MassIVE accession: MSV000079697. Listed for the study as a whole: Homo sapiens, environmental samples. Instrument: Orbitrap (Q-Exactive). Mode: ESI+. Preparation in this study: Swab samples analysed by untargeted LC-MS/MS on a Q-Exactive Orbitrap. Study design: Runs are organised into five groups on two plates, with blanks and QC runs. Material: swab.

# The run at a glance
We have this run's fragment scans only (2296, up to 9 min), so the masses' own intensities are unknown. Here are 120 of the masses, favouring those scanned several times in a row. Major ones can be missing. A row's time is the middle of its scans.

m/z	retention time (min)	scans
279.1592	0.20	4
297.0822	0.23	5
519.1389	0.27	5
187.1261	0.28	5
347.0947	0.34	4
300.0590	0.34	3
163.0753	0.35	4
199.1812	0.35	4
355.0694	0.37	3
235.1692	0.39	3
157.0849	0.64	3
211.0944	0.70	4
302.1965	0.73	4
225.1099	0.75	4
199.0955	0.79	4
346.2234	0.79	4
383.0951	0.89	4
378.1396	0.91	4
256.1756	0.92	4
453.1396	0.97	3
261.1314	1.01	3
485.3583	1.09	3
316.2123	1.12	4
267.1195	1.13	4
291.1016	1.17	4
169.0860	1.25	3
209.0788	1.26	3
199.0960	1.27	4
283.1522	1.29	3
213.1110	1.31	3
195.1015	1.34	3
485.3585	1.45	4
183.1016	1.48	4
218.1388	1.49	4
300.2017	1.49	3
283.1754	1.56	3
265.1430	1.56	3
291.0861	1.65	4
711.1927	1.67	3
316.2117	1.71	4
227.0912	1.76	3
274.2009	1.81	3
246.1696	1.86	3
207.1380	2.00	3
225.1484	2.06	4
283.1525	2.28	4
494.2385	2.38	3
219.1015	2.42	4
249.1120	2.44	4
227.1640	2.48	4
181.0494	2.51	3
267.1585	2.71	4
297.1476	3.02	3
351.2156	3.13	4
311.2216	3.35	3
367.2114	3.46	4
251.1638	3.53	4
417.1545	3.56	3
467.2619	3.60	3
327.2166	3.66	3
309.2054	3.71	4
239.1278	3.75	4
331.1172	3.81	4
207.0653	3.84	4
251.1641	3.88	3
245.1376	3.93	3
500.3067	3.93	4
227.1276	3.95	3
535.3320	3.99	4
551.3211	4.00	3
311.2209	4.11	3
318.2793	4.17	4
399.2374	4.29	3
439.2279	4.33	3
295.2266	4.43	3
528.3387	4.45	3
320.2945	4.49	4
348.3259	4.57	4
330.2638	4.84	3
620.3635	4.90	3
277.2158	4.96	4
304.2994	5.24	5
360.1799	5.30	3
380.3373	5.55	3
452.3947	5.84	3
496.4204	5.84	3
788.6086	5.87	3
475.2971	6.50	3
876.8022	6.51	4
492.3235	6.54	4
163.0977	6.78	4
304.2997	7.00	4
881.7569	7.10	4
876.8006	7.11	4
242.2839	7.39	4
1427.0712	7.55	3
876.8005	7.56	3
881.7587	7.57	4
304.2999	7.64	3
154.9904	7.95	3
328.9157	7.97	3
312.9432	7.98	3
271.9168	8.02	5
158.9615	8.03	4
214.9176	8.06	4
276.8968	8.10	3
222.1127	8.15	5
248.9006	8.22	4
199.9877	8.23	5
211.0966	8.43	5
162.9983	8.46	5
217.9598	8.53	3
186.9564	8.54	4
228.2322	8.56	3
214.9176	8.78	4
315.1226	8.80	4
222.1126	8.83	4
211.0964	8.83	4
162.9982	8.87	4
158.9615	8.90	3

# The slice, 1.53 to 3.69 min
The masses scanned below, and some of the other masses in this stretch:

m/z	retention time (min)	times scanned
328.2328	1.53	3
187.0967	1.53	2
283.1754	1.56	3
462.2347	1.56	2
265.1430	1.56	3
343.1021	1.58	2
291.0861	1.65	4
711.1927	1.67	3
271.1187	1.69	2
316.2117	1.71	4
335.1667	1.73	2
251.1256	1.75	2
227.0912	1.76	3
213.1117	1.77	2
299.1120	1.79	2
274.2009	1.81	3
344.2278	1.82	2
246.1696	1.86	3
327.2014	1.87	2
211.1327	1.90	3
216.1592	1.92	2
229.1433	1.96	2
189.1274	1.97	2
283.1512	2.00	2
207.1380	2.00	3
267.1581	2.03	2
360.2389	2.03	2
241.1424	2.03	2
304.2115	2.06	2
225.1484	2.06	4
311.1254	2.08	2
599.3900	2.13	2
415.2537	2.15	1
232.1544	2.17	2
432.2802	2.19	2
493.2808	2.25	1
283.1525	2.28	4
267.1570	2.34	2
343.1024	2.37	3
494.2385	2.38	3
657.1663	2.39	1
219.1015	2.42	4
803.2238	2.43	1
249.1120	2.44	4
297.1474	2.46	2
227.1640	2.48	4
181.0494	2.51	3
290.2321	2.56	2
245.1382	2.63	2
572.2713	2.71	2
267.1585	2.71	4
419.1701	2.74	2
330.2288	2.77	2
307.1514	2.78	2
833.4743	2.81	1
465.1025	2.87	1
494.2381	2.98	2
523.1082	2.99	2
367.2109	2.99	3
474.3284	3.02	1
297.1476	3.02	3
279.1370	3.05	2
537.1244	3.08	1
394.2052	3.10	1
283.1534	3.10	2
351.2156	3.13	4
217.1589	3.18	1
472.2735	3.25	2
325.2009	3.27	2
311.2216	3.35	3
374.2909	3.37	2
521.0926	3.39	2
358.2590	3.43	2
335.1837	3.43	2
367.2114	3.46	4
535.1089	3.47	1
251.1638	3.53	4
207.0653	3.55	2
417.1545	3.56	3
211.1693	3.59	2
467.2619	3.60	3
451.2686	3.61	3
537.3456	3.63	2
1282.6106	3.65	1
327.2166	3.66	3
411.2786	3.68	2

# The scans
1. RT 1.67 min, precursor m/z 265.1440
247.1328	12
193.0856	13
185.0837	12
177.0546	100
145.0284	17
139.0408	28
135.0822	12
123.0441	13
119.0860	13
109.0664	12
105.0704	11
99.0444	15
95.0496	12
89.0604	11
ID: C15H21O4+; most likely C15H20O4 as [M+H]+. No structure assigned. Confidence 0.86.
Assigned peaks: 95.0496 = C6H7O+ | 99.0444 = C5H7O2+ | 105.0704 = C8H9+ | 119.0860 = C9H11+ | 123.0441 = C7H7O2+ | 145.0284 = C9H5O2+ | 177.0546 = C10H9O3+ (loss of C5H12O) | 193.0856 = C11H13O3+ (loss of C4H8O) | 247.1328 = C15H19O3+ (loss of H2O)

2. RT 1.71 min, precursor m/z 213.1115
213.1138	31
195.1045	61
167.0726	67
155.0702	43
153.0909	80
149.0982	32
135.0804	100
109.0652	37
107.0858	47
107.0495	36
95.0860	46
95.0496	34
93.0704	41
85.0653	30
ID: C11H17O4+; most likely C11H16O4 as [M+H]+. No structure assigned. This scan alone may not settle the call. Confidence 0.71.
Assigned peaks: 85.0653 = C5H9O+ | 93.0704 = C7H9+ | 95.0496 = C6H7O+ | 95.0860 = C7H11+ | 107.0495 = C7H7O+ | 107.0858 = C8H11+ | 109.0652 = C7H9O+ | 135.0804 = C9H11O+ (loss of C2H6O3) | 153.0909 = C9H13O2+ (loss of C2H4O2) | 155.0702 = C8H11O3+ (loss of C3H6O) | 213.1138 = precursor

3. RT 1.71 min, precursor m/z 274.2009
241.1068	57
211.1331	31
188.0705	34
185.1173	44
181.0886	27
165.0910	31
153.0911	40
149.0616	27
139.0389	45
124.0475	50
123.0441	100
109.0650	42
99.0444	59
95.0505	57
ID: Best ion formula, uncertain: C14H28NO4+. This scan alone may not settle the call. Much of the strong signal is not assigned to this ion.

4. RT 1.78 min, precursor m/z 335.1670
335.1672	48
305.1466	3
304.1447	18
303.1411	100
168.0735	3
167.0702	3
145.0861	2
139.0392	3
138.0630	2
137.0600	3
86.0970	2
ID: Mass differences fit CH4O to 303.1411. Tentative formulas, best first: C19H27O3S+ 0.16.

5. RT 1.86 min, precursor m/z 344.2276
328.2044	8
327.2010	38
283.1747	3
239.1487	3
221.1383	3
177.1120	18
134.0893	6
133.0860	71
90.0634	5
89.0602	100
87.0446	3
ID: Best structure, with high confidence: heptaethylene glycol, OCCOCCOCCOCCOCCOCCOCCO (C14H30O8, [M+NH4]+). Confidence 0.96.
Assigned peaks: 89.0602 = C4H9O2+ (*CCOCCO) | 133.0860 = C6H13O3+ (*CCOCCOCCO) | 177.1120 = C8H17O4+ (*CCOCCOCCOCCO) | 327.2010 = C14H31O8+ (loss of NH3)
Candidates for C14H30O8 [M+NH4]+, with the chance of each: 0.96 heptaethylene glycol, OCCOCCOCCOCCOCCOCCOCCO | 0.04 not listed

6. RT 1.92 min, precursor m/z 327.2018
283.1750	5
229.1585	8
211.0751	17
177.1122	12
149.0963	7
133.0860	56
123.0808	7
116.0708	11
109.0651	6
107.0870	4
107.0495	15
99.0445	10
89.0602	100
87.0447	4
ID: Comes out with scan 5, and the two masses fit one molecule, C14H30O8, as [M+NH4]+ there and [M+H]+ here. [M+H]+ of C14H30O8; best candidate, uncertain: heptaethylene glycol, OCCOCCOCCOCCOCCOCCOCCO. Confidence 0.65.
Assigned peaks: 87.0447 = C4H7O2+ | 89.0602 = C4H9O2+ | 99.0445 = C5H7O2+ | 107.0495 = C7H7O+ | 109.0651 = C7H9O+ | 123.0808 = C8H11O+ | 133.0860 = C6H13O3+ | 149.0963 = C10H13O+ | 177.1122 = C8H17O4+ | 283.1750 = C12H27O7+ (loss of C2H4O)
Candidates for C14H30O8 [M+H]+, with the chance of each: 0.65 heptaethylene glycol, OCCOCCOCCOCCOCCOCCOCCO | 0.35 not listed

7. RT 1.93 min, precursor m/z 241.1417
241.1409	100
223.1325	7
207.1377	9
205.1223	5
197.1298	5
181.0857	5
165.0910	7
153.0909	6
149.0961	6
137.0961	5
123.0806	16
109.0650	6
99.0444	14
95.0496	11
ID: Mass differences fit H2O to 223.1325. By mass alone: 123.0806 C8H11O+.

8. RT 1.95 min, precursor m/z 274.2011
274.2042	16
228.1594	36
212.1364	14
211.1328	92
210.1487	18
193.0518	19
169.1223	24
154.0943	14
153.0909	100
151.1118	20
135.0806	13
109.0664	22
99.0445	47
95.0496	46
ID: Best ion formula, uncertain: C14H28NO4+. Confidence 0.85.
Assigned peaks: 95.0496 = C6H7O+ | 99.0445 = C5H7O2+ | 135.0806 = C9H11O+ | 169.1223 = C10H17O2+ | 210.1487 = C12H20NO2+ | 211.1328 = C12H19O3+ | 228.1594 = C12H22NO3+ (loss of C2H6O) | 274.2042 = precursor

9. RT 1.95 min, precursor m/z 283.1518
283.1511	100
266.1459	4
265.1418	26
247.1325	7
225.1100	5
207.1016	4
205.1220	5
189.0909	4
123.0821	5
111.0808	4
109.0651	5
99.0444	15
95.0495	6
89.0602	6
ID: C13H24NaO5+; most likely C13H24O5 as [M+Na]+. No structure assigned. This scan alone may not settle the call. Confidence 0.78.
Assigned peaks: 89.0602 = C4H9O2+ | 95.0495 = C6H7O+ | 99.0444 = C5H7O2+ | 109.0651 = C7H9O+ | 111.0808 = C7H11O+ | 205.1220 = C13H17O2+ | 225.1100 = C10H18NaO4+ (loss of C3H6O) | 265.1418 = C13H22NaO4+ (loss of H2O) | 283.1511 = precursor

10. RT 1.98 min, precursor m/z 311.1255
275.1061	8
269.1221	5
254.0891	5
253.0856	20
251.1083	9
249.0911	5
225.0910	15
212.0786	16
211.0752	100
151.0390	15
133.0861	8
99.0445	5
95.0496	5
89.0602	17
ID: By mass alone: 133.0861 C6H13O3+, 99.0445 C5H7O2+, 89.0602 C4H9O2+. Tentative formulas, best first: C17H20NaO4+ 0.10.

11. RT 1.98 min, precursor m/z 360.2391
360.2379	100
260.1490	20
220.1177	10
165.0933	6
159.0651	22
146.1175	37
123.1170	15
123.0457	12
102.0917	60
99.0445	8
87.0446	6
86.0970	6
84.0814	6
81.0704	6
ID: C18H34NO6+; most likely C18H33NO6 as [M+H]+. No structure assigned. This scan alone may not settle the call. Confidence 0.87.
Assigned peaks: 81.0704 = C6H9+ | 84.0814 = C5H10N+ | 86.0970 = C5H12N+ | 87.0446 = C4H7O2+ | 99.0445 = C5H7O2+ | 102.0917 = C5H12NO+ | 123.1170 = C9H15+ | 146.1175 = C7H16NO2+ | 159.0651 = C7H11O4+ | 220.1177 = C9H18NO5+ | 260.1490 = C12H22NO5+ | 360.2379 = precursor
Candidates for C18H33NO6 [M+H]+, with the chance of each: 0.10 COC(=O)CCC(=O)OCCOCCN1C(C)(C)CC(O)CC1(C)C (in silico) | 0.06 COC(=O)CCC(=O)OC1CC(C)(C)N(OCC(C)(C)O)C(C)(C)C1 | 0.84 not listed

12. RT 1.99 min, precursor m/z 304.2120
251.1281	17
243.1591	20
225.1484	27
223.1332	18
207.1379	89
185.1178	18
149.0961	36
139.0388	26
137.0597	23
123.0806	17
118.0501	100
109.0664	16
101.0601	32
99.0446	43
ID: Best ion formula, uncertain: C15H30NO5+. This scan alone may not settle the call. Confidence 0.80.
Assigned peaks: 99.0446 = C5H7O2+ | 101.0601 = C5H9O2+ | 123.0806 = C8H11O+ | 137.0597 = C8H9O2+ | 139.0388 = C7H7O3+ | 149.0961 = C10H13O+ | 185.1178 = C10H17O3+ | 207.1379 = C13H19O2+ | 223.1332 = C13H19O3+ | 225.1484 = C13H21O3+ | 243.1591 = C13H23O4+ (loss of C2H7NO)

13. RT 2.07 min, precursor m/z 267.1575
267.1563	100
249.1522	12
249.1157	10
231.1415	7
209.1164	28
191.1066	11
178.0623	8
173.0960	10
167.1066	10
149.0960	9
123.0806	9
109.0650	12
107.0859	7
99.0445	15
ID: By mass alone: 109.0650 C7H9O+, 107.0859 C8H11+, 99.0445 C5H7O2+. Tentative formulas, best first: C15H23O4+ 0.24.

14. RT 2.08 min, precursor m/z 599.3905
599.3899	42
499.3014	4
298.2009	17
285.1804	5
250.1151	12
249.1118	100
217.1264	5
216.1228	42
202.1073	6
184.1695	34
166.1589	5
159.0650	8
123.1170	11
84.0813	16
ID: Best ion formula, uncertain: C31H55N2O9+. Confidence 0.59.
Assigned peaks: 84.0813 = C5H10N+ | 123.1170 = C9H15+ | 159.0650 = C7H11O4+ | 166.1589 = C11H20N+ | 184.1695 = C11H22NO+ | 202.1073 = C9H16NO4+ | 216.1228 = C10H18NO4+ | 249.1118 = C14H17O4+ | 285.1804 = C14H25N2O4+ | 298.2009 = C16H28NO4+ | 499.3014 = C25H43N2O8+ | 599.3899 = precursor

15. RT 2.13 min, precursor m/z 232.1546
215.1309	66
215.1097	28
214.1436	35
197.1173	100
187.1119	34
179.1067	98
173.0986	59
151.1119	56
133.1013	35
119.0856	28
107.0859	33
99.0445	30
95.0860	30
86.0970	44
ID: Composition C11H22NO4+; not identified further.

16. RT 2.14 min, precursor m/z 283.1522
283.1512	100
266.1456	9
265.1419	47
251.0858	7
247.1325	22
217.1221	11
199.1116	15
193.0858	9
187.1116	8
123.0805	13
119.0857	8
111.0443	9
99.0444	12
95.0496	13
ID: Mass differences fit H2O to 265.1419, 2 H2O to 247.1325. By mass alone: 119.0857 C9H11+, 99.0444 C5H7O2+.

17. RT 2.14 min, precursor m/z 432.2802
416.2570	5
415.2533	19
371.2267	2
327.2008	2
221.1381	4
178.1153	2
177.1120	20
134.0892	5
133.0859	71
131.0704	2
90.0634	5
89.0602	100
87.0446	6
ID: [M+NH4]+ of C18H38O10, probably Nonaethylene glycol, OCCOCCOCCOCCOCCOCCOCCOCCOCCO. Confidence 0.88.
Assigned peaks: 87.0446 = C4H7O2+ | 89.0602 = C4H9O2+ (*CCOCCO) | 133.0859 = C6H13O3+ (*CCOCCOCCO) | 177.1120 = C8H17O4+ (*CCOCCOCCOCCO) | 221.1381 = C10H21O5+ (*CCOCCOCCOCCOCCO) | 415.2533 = C18H39O10+ (loss of NH3)
Candidates for C18H38O10 [M+NH4]+, with the chance of each: 0.88 Nonaethylene glycol, OCCOCCOCCOCCOCCOCCOCCOCCOCCO | 0.12 not listed

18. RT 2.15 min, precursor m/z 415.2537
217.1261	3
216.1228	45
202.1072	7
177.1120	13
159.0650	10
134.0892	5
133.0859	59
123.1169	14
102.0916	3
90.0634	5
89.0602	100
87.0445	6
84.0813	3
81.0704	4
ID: Elutes with scan 17, and the two masses fit one molecule, C18H38O10, as [M+NH4]+ there and [M+H]+ here. [M+H]+ of C18H38O10, probably Nonaethylene glycol, OCCOCCOCCOCCOCCOCCOCCOCCOCCO. Confidence 0.86. Class: Organooxygen compounds.
Assigned peaks: 87.0445 = C4H7O2+ | 89.0602 = C4H9O2+ (*CCOCCO) | 123.1169 = C9H15+ | 133.0859 = C6H13O3+ (*CCOCCOCCO) | 159.0650 = C7H11O4+ | 177.1120 = C8H17O4+ (*CCOCCOCCOCCO)
Candidates for C18H38O10 [M+H]+, with the chance of each: 0.86 Nonaethylene glycol, OCCOCCOCCOCCOCCOCCOCCOCCOCCO | 0.14 not listed

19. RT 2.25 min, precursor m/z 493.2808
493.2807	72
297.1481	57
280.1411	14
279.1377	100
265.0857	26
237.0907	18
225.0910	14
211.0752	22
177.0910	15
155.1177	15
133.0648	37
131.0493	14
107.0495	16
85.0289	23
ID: Best ion formula, uncertain: C28H37N4O4+. This spectrum alone may not be enough to confirm it. Confidence 0.62.
Assigned peaks: 85.0289 = C4H5O2+ | 107.0495 = C7H7O+ | 131.0493 = C9H7O+ | 133.0648 = C9H9O+ | 155.1177 = C8H15N2O+ | 177.0910 = C11H13O2+ | 211.0752 = C14H11O2+ | 225.0910 = C15H13O2+ | 237.0907 = C16H13O2+ | 265.0857 = C17H13O3+ | 279.1377 = C19H19O2+ | 297.1481 = C19H21O3+ | 493.2807 = precursor
Candidates for C28H36N4O4 [M+H]+, with the chance of each: 0.22 O=C1C2c3cc(ccc3OC2c2ccc(O)cc2)C2CC(O)=NCCCN1CCCCNCCCN2 | 0.05 O=C1CC2NCCCNCCCCN(CCCN1)C(=O)C=Cc1ccc(O)c(c1)Oc1ccc2cc1 | 0.03 O=C1CC2NCCCNCCCCN(CCCN1)C(=O)C1c3c(cccc32)OC1c1ccc(O)cc1 | 0.70 not listed

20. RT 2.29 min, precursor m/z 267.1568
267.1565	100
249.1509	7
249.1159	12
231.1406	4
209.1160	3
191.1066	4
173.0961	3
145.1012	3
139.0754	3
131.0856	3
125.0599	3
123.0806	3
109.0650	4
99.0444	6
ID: By mass alone: 99.0444 C5H7O2+.

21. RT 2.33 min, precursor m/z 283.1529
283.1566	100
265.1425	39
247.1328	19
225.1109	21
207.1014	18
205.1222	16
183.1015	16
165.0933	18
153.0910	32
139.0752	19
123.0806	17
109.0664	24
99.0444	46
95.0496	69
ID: Mass differences fit H2O to 265.1425, 2 H2O to 247.1328. Tentative formulas, best first: C15H23O5+ 0.80. Under C15H23O5+: fragment formulas: 265.1425 C15H21O4+, 247.1328 C15H19O3+, 207.1014 C12H15O3+, 205.1222 C13H17O2+, 183.1015 C10H15O3+, 153.0910 C9H13O2+, 139.0752 C8H11O2+, 123.0806 C8H11O+, 99.0444 C5H7O2+, 95.0496 C6H7O+. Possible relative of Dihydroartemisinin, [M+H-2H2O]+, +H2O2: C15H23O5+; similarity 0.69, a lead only.

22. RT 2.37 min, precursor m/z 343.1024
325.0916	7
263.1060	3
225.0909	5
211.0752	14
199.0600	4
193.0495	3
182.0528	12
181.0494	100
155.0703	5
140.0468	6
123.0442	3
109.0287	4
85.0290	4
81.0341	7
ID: [M+H-H2O]+ of C15H20O10; a weak lead is COc1cc(C(=O)OCC2OC(O)C(O)C(O)C2O)cc(OC)c1O or something close to it. Confidence 0.52.
Assigned peaks: 81.0341 = C5H5O+ | 85.0290 = C4H5O2+ | 109.0287 = C6H5O2+ | 155.0703 = C8H11O3+ | 181.0494 = C9H9O4+ | 211.0752 = C14H11O2+ | 325.0916 = C15H17O8+ (loss of H2O)
Candidates for C15H20O10 [M+H-H2O]+, with the chance of each: 0.38 COc1cc(C(=O)OCC2OC(O)C(O)C(O)C2O)cc(OC)c1O | 0.06 Benzoic acid + 1O, 2MeO, O-Hex, COc1cc(C(=O)OC2OC(CO)C(O)C(O)C2O)cc(OC)c1O | 0.56 not listed

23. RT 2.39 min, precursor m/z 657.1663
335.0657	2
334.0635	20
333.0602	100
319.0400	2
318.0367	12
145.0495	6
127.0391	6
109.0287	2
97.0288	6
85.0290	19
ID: [M+H]+ of C28H32O18; a weak lead is COc1c(OC2OC(CO)C(O)C(O)C2O)cc2oc(-c3ccc(O)c(O)c3)c(OC3OC(CO)C(O)C(O)C3O)c(=O)c2c1O or something close to it. Confidence 0.52.
Assigned peaks: 85.0290 = C4H5O2+ | 97.0288 = C5H5O2+ | 127.0391 = C6H7O3+ | 145.0495 = C6H9O4+ | 318.0367 = C15H10O8+• | 333.0602 = C16H13O8+

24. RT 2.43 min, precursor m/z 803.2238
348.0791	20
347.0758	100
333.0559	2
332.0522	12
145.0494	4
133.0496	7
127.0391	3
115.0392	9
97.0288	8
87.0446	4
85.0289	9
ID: Level 2: 3-O-[b-D-Apiofuranosyl-(1-2)-[b-D-glucopyranosyl-( | C34H42O22 | [M+H]+ | c1(=O)c(OC2OC(COC3OC(CO)C(O)C(O)C3O)C(O)C(O)C2OC2OCC(O)(CO)C2O)c(-c2ccc(O)c(OC)c2)oc2cc(O)c(OC)c(O)c12 A positional isomer or stereoisomer could give the same spectrum.
Assigned peaks: 85.0289 = C4H5O2+ | 87.0446 = C4H7O2+ | 97.0288 = C5H5O2+ | 115.0392 = C5H7O3+ | 127.0391 = C6H7O3+ | 133.0496 = C5H9O4+ | 145.0494 = C6H9O4+ | 332.0522 = C16H12O8+• | 347.0758 = C17H15O8+

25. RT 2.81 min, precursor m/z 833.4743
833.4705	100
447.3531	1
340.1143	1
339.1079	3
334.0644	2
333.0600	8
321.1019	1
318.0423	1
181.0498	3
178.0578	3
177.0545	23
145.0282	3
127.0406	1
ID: Best ion formula, uncertain: C36H74NaO19+. This ion alone may not settle the call. Confidence 0.65.
Assigned peaks: 145.0282 = C9H5O2+ | 177.0545 = C10H9O3+ | 181.0498 = C9H9O4+ | 321.1019 = C9H21O12+ | 339.1079 = C16H19O8+ | 833.4705 = precursor

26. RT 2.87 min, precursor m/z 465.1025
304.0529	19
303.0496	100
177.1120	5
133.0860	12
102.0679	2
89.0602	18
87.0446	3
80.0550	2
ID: Composition C21H21O12+; not identified further. Confidence 1.00.
Assigned peaks: 89.0602 = C4H9O2+ | 133.0860 = C6H13O3+ | 303.0496 = C15H11O7+

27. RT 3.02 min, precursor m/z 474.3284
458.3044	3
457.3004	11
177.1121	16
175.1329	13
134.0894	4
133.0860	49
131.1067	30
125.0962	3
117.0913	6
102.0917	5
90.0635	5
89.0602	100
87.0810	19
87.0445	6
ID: Composition C21H48NO10+; not identified further. Confidence 1.00.
Assigned peaks: 87.0445 = C4H7O2+ | 87.0810 = C5H11O+ | 89.0602 = C4H9O2+ | 117.0913 = C6H13O2+ | 131.1067 = C7H15O2+ | 133.0860 = C6H13O3+ | 175.1329 = C9H19O3+ | 177.1121 = C8H17O4+ | 457.3004 = C21H45O10+ (loss of NH3)

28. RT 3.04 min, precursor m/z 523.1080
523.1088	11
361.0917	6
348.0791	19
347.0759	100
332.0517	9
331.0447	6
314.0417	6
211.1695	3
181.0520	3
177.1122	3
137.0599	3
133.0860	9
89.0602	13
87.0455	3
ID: C23H23O14+; most likely C23H22O14 as [M+H]+. No structure assigned. Confidence 0.93.
Assigned peaks: 89.0602 = C4H9O2+ | 133.0860 = C6H13O3+ | 331.0447 = C16H11O8+ | 347.0759 = C17H15O8+ | 361.0917 = C18H17O8+ | 523.1088 = precursor
Candidates for C23H22O14 [M+H]+, with the chance of each: 0.10 Spinatoside, COc1c(O)cc2oc(-c3ccc(OC4OC(C(=O)O)C(O)C(O)C4O)c(O)c3)c(OC)c(=O)c2c1O | 0.04 COc1c(O)cc2oc(-c3ccc(O)c(OC4OC(C(=O)O)C(O)C(O)C4O)c3)c(OC)c(=O)c2c1O | 0.86 not listed

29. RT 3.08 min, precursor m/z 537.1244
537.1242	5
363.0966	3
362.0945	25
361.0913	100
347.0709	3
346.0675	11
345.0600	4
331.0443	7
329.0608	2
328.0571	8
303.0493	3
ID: C24H25O14+; most likely C24H24O14 as [M+H]+. No structure assigned. Confidence 0.98.
Assigned peaks: 331.0443 = C16H11O8+ | 346.0675 = C17H14O8+• | 361.0913 = C18H17O8+ | 537.1242 = precursor

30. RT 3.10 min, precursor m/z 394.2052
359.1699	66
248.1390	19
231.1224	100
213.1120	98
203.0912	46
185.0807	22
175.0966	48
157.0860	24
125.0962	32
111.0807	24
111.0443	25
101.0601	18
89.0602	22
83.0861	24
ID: C17H32NO9+; most likely C17H28O9 as [M+NH4]+. No structure assigned. Confidence 0.98.
Assigned peaks: 83.0861 = C6H11+ | 89.0602 = C4H9O2+ | 101.0601 = C5H9O2+ | 111.0443 = C6H7O2+ | 111.0807 = C7H11O+ | 125.0962 = C8H13O+ | 157.0860 = C8H13O3+ | 175.0966 = C8H15O4+ | 185.0807 = C9H13O4+ | 203.0912 = C9H15O5+ | 213.1120 = C11H17O4+ | 231.1224 = C11H19O5+ | 359.1699 = C17H27O8+ (loss of H2O + NH3)

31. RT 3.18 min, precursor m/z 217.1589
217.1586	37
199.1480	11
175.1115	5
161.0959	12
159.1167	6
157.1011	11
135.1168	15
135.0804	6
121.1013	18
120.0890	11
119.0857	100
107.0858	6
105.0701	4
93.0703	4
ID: Composition C15H21O+; not identified further. Confidence 1.00.
Assigned peaks: 107.0858 = C8H11+ | 119.0857 = C9H11+ (loss of C6H10O) | 121.1013 = C9H13+ (loss of C6H8O) | 135.0804 = C9H11O+ (loss of C6H10) | 135.1168 = C10H15+ (loss of C5H6O) | 157.1011 = C12H13+ (loss of C3H8O) | 159.1167 = C12H15+ (loss of C3H6O) | 161.0959 = C11H13O+ (loss of C4H8) | 175.1115 = C12H15O+ (loss of C3H6) | 199.1480 = C15H19+ (loss of H2O) | 217.1586 = precursor

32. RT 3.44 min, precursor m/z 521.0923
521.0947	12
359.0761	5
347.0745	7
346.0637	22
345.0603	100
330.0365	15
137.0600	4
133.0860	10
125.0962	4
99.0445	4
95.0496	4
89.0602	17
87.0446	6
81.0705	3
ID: C23H21O14+; most likely C23H20O14 as [M+H]+. No structure assigned. Confidence 0.91.
Assigned peaks: 87.0446 = C4H7O2+ | 89.0602 = C4H9O2+ | 99.0445 = C5H7O2+ | 125.0962 = C8H13O+ | 330.0365 = C16H10O8+• | 345.0603 = C17H13O8+ | 359.0761 = C18H15O8+ | 521.0947 = precursor
Candidates for C23H20O14 [M+H]+, with the chance of each: 0.22 COc1c(-c2ccc(OC3OC(C(=O)O)C(O)C(O)C3O)c(O)c2)oc2cc3c(c(O)c2c1=O)OCO3 | 0.78 not listed

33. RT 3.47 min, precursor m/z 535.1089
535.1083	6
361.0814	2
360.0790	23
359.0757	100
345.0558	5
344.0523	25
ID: C24H23O14+; most likely C24H22O14 as [M+H]+. No structure assigned. Confidence 0.99.
Assigned peaks: 344.0523 = C17H12O8+• | 359.0757 = C18H15O8+ | 535.1083 = precursor
Candidates for C24H22O14 [M+H]+, with the chance of each: 0.13 COc1cc(-c2oc3cc4c(c(O)c3c(=O)c2OC)OCO4)ccc1OC1OC(C(=O)O)C(O)C(O)C1O | 0.87 not listed

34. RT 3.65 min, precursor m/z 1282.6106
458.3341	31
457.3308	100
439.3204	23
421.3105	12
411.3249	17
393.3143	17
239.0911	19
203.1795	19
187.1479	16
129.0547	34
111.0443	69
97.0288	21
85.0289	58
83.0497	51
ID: By mass alone: 111.0443 C6H7O2+, 97.0288 C5H5O2+, 85.0289 C4H5O2+, 83.0497 C5H7O+.

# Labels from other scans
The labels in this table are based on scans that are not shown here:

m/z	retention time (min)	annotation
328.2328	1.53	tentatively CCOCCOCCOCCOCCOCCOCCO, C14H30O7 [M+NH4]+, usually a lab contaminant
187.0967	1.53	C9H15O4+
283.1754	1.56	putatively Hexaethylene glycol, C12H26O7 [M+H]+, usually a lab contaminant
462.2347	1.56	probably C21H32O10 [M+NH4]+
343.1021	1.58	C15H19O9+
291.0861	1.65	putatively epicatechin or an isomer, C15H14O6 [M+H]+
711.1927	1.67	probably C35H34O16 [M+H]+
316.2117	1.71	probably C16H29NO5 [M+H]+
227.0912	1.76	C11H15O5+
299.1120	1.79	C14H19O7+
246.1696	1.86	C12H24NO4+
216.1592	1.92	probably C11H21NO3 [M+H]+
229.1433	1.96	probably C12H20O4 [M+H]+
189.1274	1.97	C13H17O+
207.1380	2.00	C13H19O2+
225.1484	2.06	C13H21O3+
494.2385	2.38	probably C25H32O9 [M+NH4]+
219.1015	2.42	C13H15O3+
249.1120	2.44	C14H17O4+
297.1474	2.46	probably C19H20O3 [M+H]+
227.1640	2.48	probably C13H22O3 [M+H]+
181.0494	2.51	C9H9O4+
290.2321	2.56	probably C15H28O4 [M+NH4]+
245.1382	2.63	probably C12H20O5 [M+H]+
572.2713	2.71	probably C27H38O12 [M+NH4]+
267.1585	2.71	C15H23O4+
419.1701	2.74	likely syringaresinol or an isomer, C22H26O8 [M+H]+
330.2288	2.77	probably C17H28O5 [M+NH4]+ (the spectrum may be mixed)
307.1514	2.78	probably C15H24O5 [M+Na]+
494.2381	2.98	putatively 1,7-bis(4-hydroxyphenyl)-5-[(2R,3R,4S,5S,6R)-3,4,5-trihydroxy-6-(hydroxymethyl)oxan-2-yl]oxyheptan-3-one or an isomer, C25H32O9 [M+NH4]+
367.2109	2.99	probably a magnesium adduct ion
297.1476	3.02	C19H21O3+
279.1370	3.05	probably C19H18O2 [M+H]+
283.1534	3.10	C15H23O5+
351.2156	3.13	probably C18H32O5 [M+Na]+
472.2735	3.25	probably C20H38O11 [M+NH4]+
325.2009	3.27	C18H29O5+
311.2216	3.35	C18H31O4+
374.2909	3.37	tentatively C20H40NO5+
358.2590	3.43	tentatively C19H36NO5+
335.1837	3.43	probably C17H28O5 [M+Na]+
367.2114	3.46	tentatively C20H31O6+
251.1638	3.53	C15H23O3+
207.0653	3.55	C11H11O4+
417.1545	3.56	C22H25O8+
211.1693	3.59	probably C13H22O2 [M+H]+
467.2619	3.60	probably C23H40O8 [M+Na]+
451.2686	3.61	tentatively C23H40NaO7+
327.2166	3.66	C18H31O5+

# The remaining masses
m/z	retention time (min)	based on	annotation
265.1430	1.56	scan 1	probably C15H20O4 [M+H]+
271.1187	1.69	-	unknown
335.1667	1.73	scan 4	unknown
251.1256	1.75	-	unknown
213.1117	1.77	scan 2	probably C11H16O4 [M+H]+
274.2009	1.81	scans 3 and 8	tentatively C14H28NO4+ (the spectrum may be mixed)
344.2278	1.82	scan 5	heptaethylene glycol, C14H30O8 [M+NH4]+, usually a lab contaminant
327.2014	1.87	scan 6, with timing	probably [M+H]+ of the molecule that gives 344.2278 (heptaethylene glycol), usually a lab contaminant
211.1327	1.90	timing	probably [M+H-H2O]+ of the molecule that gives 229.1433 (C12H20O4)
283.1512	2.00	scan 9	probably C13H24O5 [M+Na]+
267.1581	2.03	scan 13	unknown
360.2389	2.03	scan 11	probably C18H33NO6 [M+H]+
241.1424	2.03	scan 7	unknown
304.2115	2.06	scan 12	tentatively C15H30NO5+
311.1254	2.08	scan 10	unknown
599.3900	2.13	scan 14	tentatively C31H55N2O9+
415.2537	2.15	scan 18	likely Nonaethylene glycol, C18H38O10 [M+H]+, usually a lab contaminant
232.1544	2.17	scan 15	probably C11H22NO4+
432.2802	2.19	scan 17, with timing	probably [M+NH4]+ of the molecule that gives 415.2537 (likely Nonaethylene glycol), usually a lab contaminant
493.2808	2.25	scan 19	tentatively C28H37N4O4+
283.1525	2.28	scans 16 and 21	unknown
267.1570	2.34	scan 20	unknown
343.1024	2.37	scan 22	tentatively COc1cc(C(=O)OCC2OC(O)C(O)C(O)C2O)cc(OC)c1O or an isomer, C15H20O10 [M+H-H2O]+
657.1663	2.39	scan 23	tentatively COc1c(OC2OC(CO)C(O)C(O)C2O)cc2oc(-c3ccc(O)c(O)c3)c(OC3OC(CO)C(O)C(O)C3O)c(=O)c2c1O or an isomer, C28H32O18 [M+H]+
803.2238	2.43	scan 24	putatively 3-O-[b-D-Apiofuranosyl-(1-2)-[b-D-glucopyranosyl-( or an isomer, C34H42O22 [M+H]+
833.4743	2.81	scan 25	tentatively C36H74NaO19+
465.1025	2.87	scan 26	C21H21O12+
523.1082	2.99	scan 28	probably C23H22O14 [M+H]+
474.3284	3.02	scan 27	C21H48NO10+, in a PEG-type series, so probably a contaminant
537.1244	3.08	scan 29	probably C24H24O14 [M+H]+
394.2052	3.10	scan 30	probably C17H28O9 [M+NH4]+
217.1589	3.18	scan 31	C15H21O+
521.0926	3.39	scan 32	probably C23H20O14 [M+H]+
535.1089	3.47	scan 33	probably C24H22O14 [M+H]+
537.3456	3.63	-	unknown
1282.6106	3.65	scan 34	unknown
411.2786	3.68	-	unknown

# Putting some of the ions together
- At 1.82 min, 2 masses probably come from one molecule, heptaethylene glycol (C14H30O8), usually a lab contaminant: 344.2278 [M+NH4]+ and 327.2014 [M+H]+.
- At 1.96 min, 2 masses probably come from one molecule, C12H20O4: 229.1433 [M+H]+ and 211.1327 [M+H-H2O]+.
- At 2.15 min, 2 masses probably come from one molecule, likely Nonaethylene glycol (C18H38O10), usually a lab contaminant: 415.2537 [M+H]+ and 432.2802 [M+NH4]+.